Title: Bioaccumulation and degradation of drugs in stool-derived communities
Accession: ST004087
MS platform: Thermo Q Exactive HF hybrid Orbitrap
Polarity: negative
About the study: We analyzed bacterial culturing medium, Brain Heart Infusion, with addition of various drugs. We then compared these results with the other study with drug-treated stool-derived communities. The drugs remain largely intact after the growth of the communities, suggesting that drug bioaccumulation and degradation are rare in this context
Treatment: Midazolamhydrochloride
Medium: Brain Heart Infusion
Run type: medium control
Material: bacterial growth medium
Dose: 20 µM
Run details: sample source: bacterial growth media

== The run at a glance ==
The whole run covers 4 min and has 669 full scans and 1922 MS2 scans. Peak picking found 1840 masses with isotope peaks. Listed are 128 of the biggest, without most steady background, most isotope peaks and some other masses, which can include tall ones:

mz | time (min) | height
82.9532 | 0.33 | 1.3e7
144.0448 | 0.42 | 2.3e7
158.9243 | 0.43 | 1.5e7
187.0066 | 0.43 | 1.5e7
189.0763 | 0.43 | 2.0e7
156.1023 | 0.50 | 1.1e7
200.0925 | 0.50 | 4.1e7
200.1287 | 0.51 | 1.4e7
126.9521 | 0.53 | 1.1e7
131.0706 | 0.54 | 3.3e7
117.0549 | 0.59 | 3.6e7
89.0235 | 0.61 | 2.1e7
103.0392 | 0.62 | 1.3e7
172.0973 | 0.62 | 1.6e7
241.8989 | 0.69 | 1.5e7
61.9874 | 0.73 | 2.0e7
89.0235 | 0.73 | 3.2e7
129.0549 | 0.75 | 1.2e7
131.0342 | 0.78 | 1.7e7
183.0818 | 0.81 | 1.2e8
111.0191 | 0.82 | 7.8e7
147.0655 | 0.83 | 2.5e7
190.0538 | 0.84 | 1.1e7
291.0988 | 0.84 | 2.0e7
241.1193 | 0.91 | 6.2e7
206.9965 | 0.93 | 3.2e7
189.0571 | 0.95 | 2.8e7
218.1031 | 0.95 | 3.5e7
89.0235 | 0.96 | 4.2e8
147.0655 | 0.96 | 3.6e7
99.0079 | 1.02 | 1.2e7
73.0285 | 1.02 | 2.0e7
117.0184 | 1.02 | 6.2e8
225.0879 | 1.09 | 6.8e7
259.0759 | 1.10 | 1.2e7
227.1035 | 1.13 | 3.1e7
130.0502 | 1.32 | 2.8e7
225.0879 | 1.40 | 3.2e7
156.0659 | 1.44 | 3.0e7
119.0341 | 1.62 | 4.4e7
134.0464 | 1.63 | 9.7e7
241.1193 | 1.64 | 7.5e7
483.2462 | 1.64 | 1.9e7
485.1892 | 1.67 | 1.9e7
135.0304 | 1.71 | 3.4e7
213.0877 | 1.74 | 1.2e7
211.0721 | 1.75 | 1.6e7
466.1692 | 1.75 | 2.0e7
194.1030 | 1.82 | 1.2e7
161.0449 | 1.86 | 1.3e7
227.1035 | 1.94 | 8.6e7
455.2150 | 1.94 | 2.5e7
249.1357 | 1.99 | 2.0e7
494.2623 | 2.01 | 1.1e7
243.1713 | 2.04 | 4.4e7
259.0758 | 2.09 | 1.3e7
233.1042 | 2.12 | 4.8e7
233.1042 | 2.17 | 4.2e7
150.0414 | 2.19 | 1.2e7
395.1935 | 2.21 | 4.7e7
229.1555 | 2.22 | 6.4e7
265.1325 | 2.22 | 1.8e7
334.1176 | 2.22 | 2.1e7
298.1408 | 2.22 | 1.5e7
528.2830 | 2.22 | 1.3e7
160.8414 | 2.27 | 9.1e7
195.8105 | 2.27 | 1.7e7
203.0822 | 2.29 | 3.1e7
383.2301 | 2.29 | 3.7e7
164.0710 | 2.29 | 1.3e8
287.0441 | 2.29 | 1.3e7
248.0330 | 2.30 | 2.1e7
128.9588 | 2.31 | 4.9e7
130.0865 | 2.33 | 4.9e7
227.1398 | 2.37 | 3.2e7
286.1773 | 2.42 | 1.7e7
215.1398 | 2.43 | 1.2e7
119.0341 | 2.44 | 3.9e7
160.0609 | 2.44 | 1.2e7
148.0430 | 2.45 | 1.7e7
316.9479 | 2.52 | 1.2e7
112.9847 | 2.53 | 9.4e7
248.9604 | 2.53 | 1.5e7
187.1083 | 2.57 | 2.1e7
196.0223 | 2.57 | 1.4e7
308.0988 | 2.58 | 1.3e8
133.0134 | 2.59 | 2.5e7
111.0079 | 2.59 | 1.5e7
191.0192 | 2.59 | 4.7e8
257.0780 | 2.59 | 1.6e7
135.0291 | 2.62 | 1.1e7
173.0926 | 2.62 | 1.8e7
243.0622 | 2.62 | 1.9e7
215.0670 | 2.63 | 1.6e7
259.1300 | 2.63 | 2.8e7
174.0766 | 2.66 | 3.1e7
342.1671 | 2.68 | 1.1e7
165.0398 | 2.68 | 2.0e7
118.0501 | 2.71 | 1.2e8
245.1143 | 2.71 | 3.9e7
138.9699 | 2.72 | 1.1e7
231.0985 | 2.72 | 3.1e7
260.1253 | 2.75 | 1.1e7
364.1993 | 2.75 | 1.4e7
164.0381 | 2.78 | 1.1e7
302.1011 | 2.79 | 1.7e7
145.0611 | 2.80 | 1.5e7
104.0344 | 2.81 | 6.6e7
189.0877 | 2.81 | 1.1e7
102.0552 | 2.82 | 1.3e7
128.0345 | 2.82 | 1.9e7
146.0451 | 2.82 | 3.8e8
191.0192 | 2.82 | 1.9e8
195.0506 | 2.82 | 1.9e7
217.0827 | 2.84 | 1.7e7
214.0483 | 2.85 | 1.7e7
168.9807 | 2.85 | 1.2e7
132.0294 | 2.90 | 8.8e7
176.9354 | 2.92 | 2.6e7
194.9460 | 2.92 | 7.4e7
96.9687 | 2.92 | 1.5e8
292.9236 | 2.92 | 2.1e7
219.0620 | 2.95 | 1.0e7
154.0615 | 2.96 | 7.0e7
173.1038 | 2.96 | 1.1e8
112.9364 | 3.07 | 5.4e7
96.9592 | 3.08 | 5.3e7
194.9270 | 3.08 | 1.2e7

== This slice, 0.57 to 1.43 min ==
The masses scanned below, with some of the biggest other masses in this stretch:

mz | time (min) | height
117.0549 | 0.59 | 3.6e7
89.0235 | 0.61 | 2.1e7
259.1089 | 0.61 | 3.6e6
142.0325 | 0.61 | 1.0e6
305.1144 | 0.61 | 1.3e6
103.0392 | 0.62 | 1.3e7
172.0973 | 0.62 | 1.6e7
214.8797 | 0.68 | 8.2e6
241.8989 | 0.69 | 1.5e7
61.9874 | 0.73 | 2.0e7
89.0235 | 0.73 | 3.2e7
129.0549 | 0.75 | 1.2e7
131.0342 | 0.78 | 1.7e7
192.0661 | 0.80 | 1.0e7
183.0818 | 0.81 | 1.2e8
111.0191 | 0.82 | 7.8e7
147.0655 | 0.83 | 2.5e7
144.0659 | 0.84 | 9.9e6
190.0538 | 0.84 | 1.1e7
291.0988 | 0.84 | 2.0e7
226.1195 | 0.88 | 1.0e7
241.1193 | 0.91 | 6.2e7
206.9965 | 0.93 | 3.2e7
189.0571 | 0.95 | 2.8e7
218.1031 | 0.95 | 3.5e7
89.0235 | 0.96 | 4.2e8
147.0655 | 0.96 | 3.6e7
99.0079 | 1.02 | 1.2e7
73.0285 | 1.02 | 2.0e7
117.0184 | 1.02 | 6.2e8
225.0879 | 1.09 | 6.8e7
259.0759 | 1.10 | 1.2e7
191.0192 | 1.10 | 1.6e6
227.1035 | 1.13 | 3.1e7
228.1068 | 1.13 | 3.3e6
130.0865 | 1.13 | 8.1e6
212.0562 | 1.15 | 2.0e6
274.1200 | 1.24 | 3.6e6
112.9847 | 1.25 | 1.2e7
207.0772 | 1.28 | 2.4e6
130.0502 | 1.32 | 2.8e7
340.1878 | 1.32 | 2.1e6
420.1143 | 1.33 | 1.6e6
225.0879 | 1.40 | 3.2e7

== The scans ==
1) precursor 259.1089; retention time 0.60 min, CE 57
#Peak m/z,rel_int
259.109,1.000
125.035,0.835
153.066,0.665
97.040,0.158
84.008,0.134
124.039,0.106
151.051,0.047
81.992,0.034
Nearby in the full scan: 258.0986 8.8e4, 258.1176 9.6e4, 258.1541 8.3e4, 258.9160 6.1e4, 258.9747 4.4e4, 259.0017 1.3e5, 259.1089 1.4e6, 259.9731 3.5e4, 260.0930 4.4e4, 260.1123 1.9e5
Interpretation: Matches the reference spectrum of cyclo(tyrosyl-prolyl). Formula C14H16N2O3, ion [M-H]-, structure O=C1C(Cc2ccc(O)cc2)N=C(O)C2CCCN12.
Annotated peaks: 84.008 C3H2NO2-; 97.040 C4H5N2O-; 124.039 C6H6NO2-; 125.035 C5H5N2O2-; 153.066 C7H9N2O2-; 259.109 precursor

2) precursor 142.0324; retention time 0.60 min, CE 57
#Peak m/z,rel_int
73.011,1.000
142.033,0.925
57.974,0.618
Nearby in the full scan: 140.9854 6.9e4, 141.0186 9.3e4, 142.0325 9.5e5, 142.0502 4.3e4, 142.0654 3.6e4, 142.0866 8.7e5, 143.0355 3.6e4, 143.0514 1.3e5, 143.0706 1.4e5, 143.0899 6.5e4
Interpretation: Best ion formula, uncertain: C6H8NOS-. The spectrum may be mixed.
Annotated peaks: 57.974 CNS- loss of C5H8O; 73.011 C3H5S- loss of C3H3NO; 142.033 precursor

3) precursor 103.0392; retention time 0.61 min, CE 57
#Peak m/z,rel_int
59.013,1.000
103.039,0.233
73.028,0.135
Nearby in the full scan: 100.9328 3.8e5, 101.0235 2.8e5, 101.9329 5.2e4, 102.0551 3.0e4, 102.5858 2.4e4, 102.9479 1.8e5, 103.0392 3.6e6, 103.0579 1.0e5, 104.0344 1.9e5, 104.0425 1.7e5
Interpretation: Best ion formula, uncertain: C4H7O3-.
Annotated peaks: 59.013 C2H3O2- loss of C2H4O; 73.028 C3H5O2- loss of CH2O; 103.039 precursor

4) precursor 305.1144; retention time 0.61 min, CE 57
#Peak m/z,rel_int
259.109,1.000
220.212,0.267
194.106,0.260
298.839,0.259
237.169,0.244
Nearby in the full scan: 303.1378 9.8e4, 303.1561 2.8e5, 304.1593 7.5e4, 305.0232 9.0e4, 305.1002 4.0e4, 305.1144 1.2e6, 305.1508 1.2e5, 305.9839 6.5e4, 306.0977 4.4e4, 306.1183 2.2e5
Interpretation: Comes out with scan 1, and the two masses fit one molecule, C14H16N2O3, as [M-H]- there and [M+HCOO]- here. That would make the ion C15H17N2O5-.
Annotated peaks: 259.109 C14H15N2O3- loss of CH2O2

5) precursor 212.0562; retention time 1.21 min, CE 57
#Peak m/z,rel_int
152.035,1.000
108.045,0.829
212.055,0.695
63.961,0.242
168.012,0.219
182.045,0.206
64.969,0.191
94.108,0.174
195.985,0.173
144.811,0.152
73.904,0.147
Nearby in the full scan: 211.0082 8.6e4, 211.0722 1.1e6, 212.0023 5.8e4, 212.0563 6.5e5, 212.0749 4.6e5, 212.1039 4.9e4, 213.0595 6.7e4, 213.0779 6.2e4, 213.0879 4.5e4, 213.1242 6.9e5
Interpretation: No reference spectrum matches. Ranked ion formulas (unconfirmed): C9H10NO5-, score 0.95. The first would be C9H11NO5 as [M-H]-. Assuming C9H10NO5-: fragment formulas: 182.045 C8H8NO4-, 152.035 C7H6NO3-, 108.045 C6H6NO-. Neutral losses: CH2O to 182.045, C2H4O2 to 152.035.

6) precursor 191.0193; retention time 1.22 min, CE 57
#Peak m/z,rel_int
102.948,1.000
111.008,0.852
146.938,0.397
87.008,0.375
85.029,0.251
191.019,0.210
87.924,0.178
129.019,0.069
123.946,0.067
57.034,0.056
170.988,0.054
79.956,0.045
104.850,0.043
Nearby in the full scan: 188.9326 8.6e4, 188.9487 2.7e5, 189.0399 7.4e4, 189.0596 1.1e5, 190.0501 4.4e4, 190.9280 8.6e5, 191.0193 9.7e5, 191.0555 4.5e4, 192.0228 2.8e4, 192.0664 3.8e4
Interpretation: Likely Citric acid, O=C(O)CC(O)(CC(=O)O)C(=O)O (C6H8O7, [M-H]-). The spectrum may be mixed.

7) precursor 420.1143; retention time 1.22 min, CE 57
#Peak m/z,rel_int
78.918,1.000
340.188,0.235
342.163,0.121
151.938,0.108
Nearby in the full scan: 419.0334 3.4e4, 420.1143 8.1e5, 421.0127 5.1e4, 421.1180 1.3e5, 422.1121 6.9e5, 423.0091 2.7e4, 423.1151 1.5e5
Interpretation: Best ion formula, uncertain: C17H23BrN7O-. This scan alone may not settle the call.
Annotated peaks: 78.918 Br-; 340.188 C17H22N7O- loss of HBr

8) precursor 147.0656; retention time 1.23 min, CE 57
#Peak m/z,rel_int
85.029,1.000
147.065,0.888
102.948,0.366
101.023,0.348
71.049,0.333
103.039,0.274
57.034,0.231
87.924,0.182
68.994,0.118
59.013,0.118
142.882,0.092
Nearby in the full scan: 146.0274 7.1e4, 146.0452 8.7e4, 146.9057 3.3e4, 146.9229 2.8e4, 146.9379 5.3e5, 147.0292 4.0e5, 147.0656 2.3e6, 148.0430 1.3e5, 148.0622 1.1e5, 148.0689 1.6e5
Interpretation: Best ion formula, uncertain: C6H11O4-.
Annotated peaks: 57.034 C3H5O- loss of C3H6O3; 59.013 C2H3O2- loss of C4H8O2; 71.049 C4H7O- loss of C2H4O3; 85.029 C4H5O2- loss of C2H6O2; 101.023 C4H5O3- loss of C2H6O; 103.039 C4H7O3- loss of C2H4O; 147.065 precursor

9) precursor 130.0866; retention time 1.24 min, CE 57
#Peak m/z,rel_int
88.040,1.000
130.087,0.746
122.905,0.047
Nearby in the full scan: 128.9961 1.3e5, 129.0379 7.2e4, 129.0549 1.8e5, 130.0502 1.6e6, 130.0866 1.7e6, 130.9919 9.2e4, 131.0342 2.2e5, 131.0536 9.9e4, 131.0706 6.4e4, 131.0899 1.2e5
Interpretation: Likely formula C6H13NO2 ([M-H]-, ion C6H12NO2-). This scan alone may not settle the call. The spectrum may be mixed.
Possible structures for C6H13NO2 [M-H]- (probability): 2-(propan-2-ylamino)propanoic acid, CC(C)NC(C)C(=O)O, p=38%; 2-(propylamino)propanoic acid, CCCNC(C)C(=O)O, p=4%; not listed, p=58%
Annotated peaks: 88.040 C3H6NO2- loss of C3H6; 130.087 precursor

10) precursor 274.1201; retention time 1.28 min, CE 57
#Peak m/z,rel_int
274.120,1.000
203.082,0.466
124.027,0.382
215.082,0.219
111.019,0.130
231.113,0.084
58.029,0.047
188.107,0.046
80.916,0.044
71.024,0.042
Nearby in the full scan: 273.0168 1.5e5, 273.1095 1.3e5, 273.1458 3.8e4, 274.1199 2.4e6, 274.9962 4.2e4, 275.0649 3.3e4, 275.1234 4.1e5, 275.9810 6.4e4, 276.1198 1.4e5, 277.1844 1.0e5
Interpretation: [M-H]- of C14H17N3O3; probably Cyclo(S-Phe-S-Gln), NC(=O)CCC1NC(=O)C(Cc2ccccc2)NC1=O or a near isomer.
Annotated peaks: 58.029 C2H4NO-; 71.024 C2H3N2O-; 111.019 C4H3N2O2-; 188.107 C12H14NO- loss of C2H2N2O2; 203.082 C11H11N2O2- loss of C3H5NO; 215.082 C12H11N2O2- loss of C2H5NO; 231.113 C13H15N2O2- loss of HNCO; 274.120 precursor

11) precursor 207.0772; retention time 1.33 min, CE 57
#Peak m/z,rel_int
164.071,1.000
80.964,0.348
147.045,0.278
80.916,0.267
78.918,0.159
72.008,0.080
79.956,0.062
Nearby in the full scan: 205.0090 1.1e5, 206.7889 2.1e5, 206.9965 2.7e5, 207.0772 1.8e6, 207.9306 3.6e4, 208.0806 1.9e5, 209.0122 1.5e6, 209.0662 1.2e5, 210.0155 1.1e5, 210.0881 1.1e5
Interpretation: Likely N-carbamoylphenylalanine, NC(=O)NC(Cc1ccccc1)C(=O)O (C10H12N2O3, [M-H]-).
Possible structures for C10H12N2O3 [M-H]- (probability): N-carbamoylphenylalanine, NC(=O)NC(Cc1ccccc1)C(=O)O, p=77%; not listed, p=23%
Annotated peaks: 72.008 C2H2NO2-; 147.045 C9H7O2- loss of CH4N2O; 164.071 C9H10NO2- loss of HNCO

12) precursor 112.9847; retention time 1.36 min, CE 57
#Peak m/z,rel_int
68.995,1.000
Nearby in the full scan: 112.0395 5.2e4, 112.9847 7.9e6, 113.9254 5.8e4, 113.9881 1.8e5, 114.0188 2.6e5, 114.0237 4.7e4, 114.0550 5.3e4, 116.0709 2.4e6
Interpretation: Likely Trifluoroacetic acid, O=C(O)C(F)(F)F (C2HF3O2, [M-H]-). This scan alone may not settle the call.
Possible structures for C2HF3O2 [M-H]- (probability): Trifluoroacetic acid, O=C(O)C(F)(F)F, p=77%; not listed, p=23%
Annotated peaks: 68.995 CF3- loss of CO2

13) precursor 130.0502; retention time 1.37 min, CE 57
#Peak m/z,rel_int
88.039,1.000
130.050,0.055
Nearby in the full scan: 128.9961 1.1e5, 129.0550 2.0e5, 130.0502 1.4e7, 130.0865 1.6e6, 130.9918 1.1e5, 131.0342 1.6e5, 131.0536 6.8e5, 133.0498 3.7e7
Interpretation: The ion is C5H8NO3-. This scan alone may not settle the call.
Possible structures for C5H9NO3 [M-H]- (probability): N-acetylalanine, CC(=O)NC(C)C(=O)O, p=20%; N-Acetyl-beta-alanine, CC(=O)NCCC(=O)O, p=7%; not listed, p=73%
Annotated peaks: 88.039 C3H6NO2- loss of C2H2O; 130.050 precursor

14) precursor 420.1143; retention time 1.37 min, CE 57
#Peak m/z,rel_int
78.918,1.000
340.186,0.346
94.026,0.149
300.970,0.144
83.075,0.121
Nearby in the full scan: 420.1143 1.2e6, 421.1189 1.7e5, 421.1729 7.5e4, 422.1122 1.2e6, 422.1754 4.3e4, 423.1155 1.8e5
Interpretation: Best ion formula, uncertain: C17H23BrN7O-. This scan alone may not settle the call.
Annotated peaks: 78.918 Br-; 340.186 C17H22N7O- loss of HBr

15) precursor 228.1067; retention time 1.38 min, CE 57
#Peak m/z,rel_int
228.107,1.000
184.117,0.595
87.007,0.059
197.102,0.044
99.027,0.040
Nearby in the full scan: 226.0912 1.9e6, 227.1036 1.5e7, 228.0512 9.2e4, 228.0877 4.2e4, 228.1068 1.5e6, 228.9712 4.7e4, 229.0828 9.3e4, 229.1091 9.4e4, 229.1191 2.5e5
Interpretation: Best ion formula, uncertain: C10H15N2O4-. What was isolated is the M+1 isotope of that ion.

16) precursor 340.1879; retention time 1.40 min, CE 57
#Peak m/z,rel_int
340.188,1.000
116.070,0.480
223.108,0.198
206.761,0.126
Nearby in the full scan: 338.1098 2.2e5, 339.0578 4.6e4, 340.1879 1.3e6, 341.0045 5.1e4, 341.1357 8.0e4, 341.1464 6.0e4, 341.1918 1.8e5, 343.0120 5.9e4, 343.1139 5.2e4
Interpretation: Comes out with scan 7, which has this ion among its fragments, so it may be a piece formed before the scan. Going by this scan only: The ion is C16H26N3O5-. This scan alone may not settle the call.
Annotated peaks: 116.070 C5H10NO2-; 223.108 C11H15N2O3-; 340.188 precursor

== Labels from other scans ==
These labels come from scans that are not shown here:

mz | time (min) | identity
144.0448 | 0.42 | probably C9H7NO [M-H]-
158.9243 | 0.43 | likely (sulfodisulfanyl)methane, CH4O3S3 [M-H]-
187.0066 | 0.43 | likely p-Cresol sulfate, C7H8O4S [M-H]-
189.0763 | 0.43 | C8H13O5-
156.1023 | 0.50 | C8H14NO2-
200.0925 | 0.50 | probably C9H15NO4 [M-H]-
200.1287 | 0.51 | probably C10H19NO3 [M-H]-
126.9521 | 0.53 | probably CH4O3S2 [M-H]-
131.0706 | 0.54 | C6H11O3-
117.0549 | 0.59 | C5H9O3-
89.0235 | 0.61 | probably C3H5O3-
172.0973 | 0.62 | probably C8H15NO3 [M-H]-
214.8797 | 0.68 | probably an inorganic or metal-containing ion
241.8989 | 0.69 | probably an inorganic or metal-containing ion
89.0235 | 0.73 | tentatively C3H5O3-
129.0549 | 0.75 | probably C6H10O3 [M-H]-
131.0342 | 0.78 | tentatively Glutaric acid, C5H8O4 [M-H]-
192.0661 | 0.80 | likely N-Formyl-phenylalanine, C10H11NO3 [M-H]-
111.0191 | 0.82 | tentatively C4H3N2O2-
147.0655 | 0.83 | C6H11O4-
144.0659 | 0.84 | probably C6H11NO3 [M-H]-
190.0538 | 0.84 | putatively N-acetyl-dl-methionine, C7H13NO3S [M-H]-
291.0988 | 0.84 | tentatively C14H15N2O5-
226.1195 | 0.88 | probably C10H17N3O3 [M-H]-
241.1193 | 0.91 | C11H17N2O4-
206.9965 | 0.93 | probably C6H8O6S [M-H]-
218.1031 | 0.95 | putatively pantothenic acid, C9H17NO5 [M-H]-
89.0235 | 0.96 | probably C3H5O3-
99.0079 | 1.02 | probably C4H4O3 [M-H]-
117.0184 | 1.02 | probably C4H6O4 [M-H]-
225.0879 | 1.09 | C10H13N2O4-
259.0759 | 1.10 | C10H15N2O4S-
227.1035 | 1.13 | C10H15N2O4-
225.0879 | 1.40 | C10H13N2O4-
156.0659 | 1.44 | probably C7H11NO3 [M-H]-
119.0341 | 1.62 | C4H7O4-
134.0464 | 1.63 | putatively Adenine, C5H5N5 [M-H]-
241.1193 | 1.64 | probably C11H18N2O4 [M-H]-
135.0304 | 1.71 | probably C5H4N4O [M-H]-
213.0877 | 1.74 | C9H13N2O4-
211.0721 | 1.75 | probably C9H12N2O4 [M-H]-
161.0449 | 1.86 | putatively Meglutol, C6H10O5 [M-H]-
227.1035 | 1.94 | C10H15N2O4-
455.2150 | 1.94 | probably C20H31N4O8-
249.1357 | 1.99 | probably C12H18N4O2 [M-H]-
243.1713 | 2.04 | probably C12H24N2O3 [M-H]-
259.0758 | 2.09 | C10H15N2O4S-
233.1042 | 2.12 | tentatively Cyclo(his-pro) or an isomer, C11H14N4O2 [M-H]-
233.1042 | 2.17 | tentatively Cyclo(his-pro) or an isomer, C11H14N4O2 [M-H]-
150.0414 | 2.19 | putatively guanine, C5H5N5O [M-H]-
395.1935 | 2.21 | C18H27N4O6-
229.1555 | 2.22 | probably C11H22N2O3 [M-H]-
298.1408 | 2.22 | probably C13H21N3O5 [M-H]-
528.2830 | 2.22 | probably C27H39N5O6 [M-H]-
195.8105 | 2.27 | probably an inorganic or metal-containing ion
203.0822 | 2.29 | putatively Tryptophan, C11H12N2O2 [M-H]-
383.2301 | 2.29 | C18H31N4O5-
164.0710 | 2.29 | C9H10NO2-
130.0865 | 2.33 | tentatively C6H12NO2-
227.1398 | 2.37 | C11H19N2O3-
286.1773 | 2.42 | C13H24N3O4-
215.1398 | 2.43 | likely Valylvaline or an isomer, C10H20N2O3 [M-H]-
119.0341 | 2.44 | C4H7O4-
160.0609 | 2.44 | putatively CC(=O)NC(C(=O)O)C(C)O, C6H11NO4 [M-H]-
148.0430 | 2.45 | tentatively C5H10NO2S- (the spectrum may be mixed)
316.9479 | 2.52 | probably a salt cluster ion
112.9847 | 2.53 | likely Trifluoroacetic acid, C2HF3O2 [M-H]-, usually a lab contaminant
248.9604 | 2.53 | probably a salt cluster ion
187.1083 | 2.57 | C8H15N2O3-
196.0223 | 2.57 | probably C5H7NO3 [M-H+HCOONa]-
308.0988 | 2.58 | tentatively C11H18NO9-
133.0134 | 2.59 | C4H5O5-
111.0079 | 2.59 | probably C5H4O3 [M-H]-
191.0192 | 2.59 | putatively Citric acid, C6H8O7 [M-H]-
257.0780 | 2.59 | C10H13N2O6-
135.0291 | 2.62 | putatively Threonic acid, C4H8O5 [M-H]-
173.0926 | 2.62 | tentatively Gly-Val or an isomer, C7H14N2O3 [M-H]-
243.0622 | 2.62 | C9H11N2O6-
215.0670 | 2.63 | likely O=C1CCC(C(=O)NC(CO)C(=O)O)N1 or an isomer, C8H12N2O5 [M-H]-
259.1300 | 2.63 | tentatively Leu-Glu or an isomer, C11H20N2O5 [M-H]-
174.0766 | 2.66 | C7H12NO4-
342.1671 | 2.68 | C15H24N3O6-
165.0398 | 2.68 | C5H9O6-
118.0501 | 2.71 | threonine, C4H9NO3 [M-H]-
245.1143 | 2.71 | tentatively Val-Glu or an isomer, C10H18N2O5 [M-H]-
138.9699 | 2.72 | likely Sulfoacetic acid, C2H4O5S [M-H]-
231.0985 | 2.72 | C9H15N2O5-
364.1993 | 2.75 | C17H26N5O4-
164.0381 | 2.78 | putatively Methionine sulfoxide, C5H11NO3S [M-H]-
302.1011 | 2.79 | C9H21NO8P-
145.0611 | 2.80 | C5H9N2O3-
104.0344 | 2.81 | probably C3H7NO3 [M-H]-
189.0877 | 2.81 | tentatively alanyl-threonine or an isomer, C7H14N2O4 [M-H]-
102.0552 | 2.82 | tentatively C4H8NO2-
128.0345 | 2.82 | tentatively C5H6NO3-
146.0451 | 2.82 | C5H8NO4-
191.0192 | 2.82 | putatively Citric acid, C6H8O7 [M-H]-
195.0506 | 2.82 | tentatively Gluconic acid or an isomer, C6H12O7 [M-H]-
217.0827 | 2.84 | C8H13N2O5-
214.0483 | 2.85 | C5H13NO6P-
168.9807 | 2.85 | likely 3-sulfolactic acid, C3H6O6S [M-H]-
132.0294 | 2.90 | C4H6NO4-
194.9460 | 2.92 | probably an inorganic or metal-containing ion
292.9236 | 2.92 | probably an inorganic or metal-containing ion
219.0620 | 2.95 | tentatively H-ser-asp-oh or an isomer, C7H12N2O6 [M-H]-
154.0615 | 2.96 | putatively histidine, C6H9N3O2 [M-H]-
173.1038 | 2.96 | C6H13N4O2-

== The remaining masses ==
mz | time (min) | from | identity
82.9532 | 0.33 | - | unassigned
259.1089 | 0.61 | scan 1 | putatively cyclo(tyrosyl-prolyl), C14H16N2O3 [M-H]-
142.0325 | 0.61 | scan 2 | tentatively C6H8NOS- (the spectrum may be mixed)
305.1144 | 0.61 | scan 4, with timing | probably [M+HCOO]- of the molecule that gives 259.1089 (putatively cyclo(tyrosyl-prolyl))
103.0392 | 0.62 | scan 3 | tentatively C4H7O3-
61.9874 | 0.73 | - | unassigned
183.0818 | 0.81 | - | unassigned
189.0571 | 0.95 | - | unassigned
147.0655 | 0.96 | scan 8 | tentatively C6H11O4-
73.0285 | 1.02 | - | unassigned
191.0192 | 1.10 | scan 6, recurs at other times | likely Citric acid, C6H8O7 [M-H]- (the spectrum may be mixed) (perhaps background, or a peak's tail)
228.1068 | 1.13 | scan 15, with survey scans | probably an isotope peak of 227.1035
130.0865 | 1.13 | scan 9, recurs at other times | probably C6H13NO2 [M-H]- (the spectrum may be mixed) (perhaps background, or a peak's tail)
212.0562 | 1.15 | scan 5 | unassigned
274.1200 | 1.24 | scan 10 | likely Cyclo(S-Phe-S-Gln) or an isomer, C14H17N3O3 [M-H]-
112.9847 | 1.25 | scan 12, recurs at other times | likely Trifluoroacetic acid, C2HF3O2 [M-H]-, usually a lab contaminant (perhaps background, or a peak's tail)
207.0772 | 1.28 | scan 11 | likely N-carbamoylphenylalanine, C10H12N2O3 [M-H]-
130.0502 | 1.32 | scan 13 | probably C5H8NO3-
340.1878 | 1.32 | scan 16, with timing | C16H26N3O5-, probably an in-source fragment of the molecule that gives 420.1143 (tentatively C17H23BrN7O-)
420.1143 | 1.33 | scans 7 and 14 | tentatively C17H23BrN7O-
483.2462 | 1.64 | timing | probably [2M-H]- of the molecule that gives 241.1193 (C11H18N2O4)
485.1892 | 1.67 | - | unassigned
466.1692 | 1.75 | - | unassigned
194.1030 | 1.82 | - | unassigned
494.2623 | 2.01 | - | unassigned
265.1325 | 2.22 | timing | probably [M+Cl]- of the molecule that gives 229.1555 (C11H22N2O3)
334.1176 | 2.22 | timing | probably [M+Cl]- of the molecule that gives 298.1408 (C13H21N3O5)
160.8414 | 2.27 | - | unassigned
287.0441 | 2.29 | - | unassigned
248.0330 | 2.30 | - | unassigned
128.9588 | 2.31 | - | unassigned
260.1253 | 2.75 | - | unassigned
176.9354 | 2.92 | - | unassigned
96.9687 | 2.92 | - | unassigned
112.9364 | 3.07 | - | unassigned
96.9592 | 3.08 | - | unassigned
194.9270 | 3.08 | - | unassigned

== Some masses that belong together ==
- At 0.61 min, 2 masses probably come from one molecule, putatively cyclo(tyrosyl-prolyl) (C14H16N2O3): 259.1089 [M-H]- and 305.1144 [M+HCOO]-.
- At 1.64 min, 2 masses probably come from one molecule, C11H18N2O4: 241.1193 [M-H]- and 483.2462 [2M-H]-.
- At 2.22 min, 2 masses probably come from one molecule, C11H22N2O3: 229.1555 [M-H]- and 265.1325 [M+Cl]-.
- At 2.22 min, 2 masses probably come from one molecule, C13H21N3O5: 298.1408 [M-H]- and 334.1176 [M+Cl]-.